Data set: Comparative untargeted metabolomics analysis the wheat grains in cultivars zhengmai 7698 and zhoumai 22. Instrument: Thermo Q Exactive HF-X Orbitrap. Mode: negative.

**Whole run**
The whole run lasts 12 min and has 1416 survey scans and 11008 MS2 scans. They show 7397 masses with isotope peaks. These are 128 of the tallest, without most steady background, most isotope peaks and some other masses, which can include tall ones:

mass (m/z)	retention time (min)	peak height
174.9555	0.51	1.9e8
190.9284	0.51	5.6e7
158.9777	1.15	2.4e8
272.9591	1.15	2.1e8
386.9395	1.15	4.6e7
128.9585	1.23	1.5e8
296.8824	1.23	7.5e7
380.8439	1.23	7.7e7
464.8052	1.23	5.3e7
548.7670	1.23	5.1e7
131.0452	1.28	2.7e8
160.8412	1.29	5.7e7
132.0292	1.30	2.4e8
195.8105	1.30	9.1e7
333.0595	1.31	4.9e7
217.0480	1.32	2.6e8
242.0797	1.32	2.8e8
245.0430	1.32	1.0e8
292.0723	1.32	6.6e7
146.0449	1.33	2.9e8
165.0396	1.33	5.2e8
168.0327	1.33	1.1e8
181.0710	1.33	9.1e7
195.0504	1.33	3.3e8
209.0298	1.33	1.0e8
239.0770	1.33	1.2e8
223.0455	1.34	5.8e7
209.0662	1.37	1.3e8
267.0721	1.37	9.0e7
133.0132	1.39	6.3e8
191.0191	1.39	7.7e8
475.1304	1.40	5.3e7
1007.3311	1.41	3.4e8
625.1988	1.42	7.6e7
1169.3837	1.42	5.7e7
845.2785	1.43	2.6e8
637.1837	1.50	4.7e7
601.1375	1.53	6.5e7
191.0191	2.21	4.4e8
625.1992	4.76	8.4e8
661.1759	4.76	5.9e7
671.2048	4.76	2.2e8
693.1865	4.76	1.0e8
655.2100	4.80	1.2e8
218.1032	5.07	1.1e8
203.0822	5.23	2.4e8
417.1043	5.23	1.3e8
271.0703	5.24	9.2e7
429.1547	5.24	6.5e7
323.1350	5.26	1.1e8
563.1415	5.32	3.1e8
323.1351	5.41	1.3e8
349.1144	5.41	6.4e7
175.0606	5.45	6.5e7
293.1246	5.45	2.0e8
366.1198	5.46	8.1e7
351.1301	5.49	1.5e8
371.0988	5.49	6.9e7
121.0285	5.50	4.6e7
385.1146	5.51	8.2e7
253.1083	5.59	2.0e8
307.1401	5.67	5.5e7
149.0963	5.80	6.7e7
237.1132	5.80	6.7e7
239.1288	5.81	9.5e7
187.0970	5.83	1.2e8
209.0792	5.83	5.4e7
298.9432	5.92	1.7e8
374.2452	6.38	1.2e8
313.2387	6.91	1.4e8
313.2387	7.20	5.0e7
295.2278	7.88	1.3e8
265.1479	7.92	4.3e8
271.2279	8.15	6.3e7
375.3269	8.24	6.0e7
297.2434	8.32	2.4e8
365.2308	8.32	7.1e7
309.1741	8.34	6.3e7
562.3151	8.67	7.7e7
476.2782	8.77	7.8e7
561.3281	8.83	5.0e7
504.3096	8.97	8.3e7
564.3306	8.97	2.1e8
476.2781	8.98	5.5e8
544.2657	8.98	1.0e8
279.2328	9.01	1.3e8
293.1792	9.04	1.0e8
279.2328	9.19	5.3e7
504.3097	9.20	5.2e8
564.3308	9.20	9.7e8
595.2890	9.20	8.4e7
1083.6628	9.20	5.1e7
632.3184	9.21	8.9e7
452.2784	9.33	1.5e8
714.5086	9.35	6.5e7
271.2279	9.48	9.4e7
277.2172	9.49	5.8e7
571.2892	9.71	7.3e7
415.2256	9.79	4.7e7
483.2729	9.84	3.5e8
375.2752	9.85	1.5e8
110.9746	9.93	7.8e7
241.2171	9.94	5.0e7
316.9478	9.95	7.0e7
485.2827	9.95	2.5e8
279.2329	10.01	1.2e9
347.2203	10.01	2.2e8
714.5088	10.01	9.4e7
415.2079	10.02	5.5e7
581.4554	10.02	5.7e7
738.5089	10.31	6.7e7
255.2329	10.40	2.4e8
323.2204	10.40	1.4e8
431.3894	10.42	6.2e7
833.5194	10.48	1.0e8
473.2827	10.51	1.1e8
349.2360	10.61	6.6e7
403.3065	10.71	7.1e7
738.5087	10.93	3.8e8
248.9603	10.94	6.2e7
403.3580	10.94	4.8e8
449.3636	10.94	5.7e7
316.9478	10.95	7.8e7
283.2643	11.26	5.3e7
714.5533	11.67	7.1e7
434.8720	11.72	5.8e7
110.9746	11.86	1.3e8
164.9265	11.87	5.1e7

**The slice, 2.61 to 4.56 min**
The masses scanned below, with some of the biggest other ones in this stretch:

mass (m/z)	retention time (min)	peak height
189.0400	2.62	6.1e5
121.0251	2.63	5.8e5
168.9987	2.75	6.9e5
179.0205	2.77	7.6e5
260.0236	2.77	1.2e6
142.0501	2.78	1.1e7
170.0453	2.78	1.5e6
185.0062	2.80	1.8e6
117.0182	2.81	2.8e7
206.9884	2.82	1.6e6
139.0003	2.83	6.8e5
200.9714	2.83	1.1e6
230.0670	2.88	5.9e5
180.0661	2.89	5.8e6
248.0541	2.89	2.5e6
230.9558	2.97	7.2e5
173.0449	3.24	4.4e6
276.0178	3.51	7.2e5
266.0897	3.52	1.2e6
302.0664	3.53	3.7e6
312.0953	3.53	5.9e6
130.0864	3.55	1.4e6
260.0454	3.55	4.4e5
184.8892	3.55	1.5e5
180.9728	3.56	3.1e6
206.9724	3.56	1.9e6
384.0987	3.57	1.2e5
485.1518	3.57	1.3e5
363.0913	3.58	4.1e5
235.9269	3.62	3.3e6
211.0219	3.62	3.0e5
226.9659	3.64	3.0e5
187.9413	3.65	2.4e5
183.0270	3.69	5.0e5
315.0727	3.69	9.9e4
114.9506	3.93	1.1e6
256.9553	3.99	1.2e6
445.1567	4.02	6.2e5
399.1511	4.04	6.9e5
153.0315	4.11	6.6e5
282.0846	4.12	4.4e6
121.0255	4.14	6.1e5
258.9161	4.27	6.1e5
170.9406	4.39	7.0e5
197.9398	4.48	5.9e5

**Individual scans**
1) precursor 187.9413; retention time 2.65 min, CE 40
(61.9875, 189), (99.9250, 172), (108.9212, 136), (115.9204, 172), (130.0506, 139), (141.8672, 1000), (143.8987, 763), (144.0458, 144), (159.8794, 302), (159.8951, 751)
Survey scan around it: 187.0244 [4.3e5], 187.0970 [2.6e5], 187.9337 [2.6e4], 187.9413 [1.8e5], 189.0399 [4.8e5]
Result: Likely inorganic or metal-containing ion. The spectrum may be mixed.

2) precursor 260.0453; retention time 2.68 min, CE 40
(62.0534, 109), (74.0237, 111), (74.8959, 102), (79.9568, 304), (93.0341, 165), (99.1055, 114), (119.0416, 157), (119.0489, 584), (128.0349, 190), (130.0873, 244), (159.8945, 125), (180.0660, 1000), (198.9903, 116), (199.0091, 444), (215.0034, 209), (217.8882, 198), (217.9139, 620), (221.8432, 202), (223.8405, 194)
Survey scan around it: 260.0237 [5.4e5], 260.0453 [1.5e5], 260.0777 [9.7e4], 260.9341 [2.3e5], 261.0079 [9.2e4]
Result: No annotation. The spectrum may be mixed.

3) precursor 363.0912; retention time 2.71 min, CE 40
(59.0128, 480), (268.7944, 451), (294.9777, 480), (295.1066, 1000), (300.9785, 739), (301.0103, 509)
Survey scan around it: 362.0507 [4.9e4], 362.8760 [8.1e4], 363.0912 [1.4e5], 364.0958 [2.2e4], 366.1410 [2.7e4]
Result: Ion formula C12H20NaO11-; adduct and structure open. This ion alone may not settle the call. Much of the strong signal is not assigned to this ion.

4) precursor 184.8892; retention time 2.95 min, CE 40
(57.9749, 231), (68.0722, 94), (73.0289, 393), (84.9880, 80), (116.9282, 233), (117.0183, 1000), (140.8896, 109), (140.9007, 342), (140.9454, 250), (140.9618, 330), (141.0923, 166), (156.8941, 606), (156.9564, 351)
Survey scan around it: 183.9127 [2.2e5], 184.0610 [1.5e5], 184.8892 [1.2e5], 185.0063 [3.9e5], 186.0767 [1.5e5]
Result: Likely inorganic or metal-containing ion. The spectrum may be mixed.

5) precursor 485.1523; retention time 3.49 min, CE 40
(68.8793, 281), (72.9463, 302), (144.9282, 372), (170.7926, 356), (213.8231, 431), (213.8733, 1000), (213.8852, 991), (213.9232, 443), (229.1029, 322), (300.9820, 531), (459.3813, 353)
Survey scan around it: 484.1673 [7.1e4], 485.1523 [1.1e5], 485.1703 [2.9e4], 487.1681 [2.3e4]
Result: Best ion formula, uncertain: C18H29O15-. This scan alone may not settle the call. Much of the strong signal is not assigned to this ion.

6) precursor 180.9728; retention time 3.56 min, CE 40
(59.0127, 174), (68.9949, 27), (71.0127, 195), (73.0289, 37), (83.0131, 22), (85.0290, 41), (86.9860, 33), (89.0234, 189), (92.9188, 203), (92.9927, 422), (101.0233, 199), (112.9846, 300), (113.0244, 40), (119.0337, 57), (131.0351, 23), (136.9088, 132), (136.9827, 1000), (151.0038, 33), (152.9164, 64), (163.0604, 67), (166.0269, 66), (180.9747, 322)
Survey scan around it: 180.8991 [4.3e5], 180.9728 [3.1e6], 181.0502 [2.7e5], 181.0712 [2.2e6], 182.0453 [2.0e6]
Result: Likely inorganic or metal-containing ion. The spectrum may be mixed.

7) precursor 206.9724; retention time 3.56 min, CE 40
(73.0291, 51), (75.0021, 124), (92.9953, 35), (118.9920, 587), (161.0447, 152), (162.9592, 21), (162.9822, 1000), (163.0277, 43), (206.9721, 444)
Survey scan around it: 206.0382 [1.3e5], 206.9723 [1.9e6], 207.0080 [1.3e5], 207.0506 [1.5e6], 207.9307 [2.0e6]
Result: Losses from the precursor: CO2 to 162.9822. The spectrum may be mixed.

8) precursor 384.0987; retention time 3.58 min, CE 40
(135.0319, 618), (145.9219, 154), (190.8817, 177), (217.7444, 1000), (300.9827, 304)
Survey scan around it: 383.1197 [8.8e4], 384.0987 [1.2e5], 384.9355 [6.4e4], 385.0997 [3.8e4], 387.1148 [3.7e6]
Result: Best ion formula, uncertain: C14H18N5O6S-. This scan alone may not settle the call. Much of the strong signal is not assigned to this ion.

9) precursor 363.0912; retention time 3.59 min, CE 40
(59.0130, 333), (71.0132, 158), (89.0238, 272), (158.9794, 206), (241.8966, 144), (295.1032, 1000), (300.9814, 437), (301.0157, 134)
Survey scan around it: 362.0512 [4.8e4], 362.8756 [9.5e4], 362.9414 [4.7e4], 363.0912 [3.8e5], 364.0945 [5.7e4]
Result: Ion formula C12H20NaO11-; adduct and structure open. This ion alone may not settle the call.

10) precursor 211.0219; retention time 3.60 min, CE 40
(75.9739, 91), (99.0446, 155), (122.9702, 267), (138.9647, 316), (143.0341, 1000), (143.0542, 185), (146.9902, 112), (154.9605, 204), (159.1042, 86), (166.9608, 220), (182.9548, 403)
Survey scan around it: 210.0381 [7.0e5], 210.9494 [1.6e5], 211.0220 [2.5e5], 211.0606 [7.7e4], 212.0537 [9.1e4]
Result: Likely inorganic or metal-containing ion. The spectrum may be mixed.

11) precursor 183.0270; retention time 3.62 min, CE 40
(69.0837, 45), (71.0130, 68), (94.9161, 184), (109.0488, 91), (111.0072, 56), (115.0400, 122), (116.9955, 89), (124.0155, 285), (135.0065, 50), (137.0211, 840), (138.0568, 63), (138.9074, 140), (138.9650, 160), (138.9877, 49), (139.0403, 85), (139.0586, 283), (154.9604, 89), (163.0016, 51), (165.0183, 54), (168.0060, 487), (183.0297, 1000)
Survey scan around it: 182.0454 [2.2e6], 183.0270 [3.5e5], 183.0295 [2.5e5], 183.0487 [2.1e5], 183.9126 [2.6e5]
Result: Best ion formula, uncertain: C8H7O5-. The spectrum may be mixed.

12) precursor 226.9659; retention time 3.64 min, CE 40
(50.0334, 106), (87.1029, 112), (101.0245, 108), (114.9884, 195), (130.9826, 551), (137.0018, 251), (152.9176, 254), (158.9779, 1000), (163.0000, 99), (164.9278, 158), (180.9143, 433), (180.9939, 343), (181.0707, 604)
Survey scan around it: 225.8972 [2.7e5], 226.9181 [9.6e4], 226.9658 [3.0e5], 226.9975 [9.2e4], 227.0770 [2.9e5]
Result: Likely inorganic or metal-containing ion. This scan alone may not settle the call. The spectrum may be mixed.

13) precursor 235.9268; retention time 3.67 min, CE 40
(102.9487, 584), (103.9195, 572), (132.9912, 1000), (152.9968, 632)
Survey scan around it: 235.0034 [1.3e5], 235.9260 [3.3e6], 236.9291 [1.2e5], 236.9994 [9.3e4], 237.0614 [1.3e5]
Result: Likely inorganic or metal-containing ion. This scan alone may not settle the call.

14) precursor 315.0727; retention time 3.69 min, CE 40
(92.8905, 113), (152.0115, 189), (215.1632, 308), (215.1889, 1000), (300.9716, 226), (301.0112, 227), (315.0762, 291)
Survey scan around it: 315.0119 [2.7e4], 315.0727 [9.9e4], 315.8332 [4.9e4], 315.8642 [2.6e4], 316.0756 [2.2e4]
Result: Ion formula C13H15O9-; adduct and structure open. This scan alone may not settle the call. Much of the strong signal is not assigned to this ion.

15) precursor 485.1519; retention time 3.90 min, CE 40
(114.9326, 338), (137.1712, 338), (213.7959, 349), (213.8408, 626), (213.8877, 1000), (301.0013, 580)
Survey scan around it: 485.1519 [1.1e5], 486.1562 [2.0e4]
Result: Best ion formula, uncertain: C18H29O15-. Much of the strong signal is not assigned to this ion.

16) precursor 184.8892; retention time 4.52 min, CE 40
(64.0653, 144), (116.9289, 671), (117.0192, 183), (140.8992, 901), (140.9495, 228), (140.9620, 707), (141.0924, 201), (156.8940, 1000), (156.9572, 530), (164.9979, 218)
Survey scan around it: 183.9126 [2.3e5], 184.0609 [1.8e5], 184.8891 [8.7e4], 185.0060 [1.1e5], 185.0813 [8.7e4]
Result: Likely inorganic or metal-containing ion. The spectrum may be mixed.

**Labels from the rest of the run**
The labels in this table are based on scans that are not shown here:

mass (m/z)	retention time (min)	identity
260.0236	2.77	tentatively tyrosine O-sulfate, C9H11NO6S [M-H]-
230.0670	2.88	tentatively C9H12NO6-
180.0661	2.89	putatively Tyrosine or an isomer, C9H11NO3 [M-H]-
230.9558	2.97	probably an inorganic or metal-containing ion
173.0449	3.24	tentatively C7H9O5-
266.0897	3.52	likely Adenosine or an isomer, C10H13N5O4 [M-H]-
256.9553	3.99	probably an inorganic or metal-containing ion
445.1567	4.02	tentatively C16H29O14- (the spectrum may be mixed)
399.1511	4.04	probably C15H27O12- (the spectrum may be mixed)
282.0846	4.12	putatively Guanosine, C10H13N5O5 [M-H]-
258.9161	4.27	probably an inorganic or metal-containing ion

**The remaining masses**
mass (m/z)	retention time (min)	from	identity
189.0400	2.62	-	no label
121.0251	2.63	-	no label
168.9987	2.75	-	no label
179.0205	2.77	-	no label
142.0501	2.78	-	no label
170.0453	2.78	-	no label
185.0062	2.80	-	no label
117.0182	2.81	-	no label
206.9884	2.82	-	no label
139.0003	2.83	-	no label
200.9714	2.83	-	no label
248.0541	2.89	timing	probably [M-H+HCOONa]- of the molecule that gives 180.0661 (putatively Tyrosine or an isomer)
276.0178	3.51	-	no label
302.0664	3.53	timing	probably [M+Cl]- of the molecule that gives 266.0897 (likely Adenosine or an isomer)
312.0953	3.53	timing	probably [M+HCOO]- of the molecule that gives 266.0897 (likely Adenosine or an isomer)
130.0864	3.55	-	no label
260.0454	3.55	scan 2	no label
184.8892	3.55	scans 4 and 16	probably an inorganic or metal-containing ion
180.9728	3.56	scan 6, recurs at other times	probably an inorganic or metal-containing ion (perhaps background, or a peak's tail)
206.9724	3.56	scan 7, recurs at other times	no label (perhaps background, or a peak's tail)
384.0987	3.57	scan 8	tentatively C14H18N5O6S- (the spectrum may be mixed)
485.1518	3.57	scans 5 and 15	tentatively C18H29O15- (the spectrum may be mixed)
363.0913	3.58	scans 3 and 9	probably C12H20NaO11- (the spectrum may be mixed)
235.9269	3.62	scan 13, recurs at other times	probably an inorganic or metal-containing ion (perhaps background, or a peak's tail)
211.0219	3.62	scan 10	probably an inorganic or metal-containing ion
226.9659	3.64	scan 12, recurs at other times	probably an inorganic or metal-containing ion (perhaps background, or a peak's tail)
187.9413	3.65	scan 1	probably an inorganic or metal-containing ion
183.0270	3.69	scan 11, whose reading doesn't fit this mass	no label
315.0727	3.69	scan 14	probably C13H15O9- (the spectrum may be mixed)
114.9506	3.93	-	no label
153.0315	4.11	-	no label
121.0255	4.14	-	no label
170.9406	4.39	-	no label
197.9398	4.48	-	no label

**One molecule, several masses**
- At 2.89 min, 2 masses probably come from one molecule, putatively Tyrosine or an isomer (C9H11NO3): 180.0661 [M-H]- and 248.0541 [M-H+HCOONa]-.
- At 3.52 min, 3 masses probably come from one molecule, likely Adenosine or an isomer (C10H13N5O4): 266.0897 [M-H]-, 312.0953 [M+HCOO]- and 302.0664 [M+Cl]-.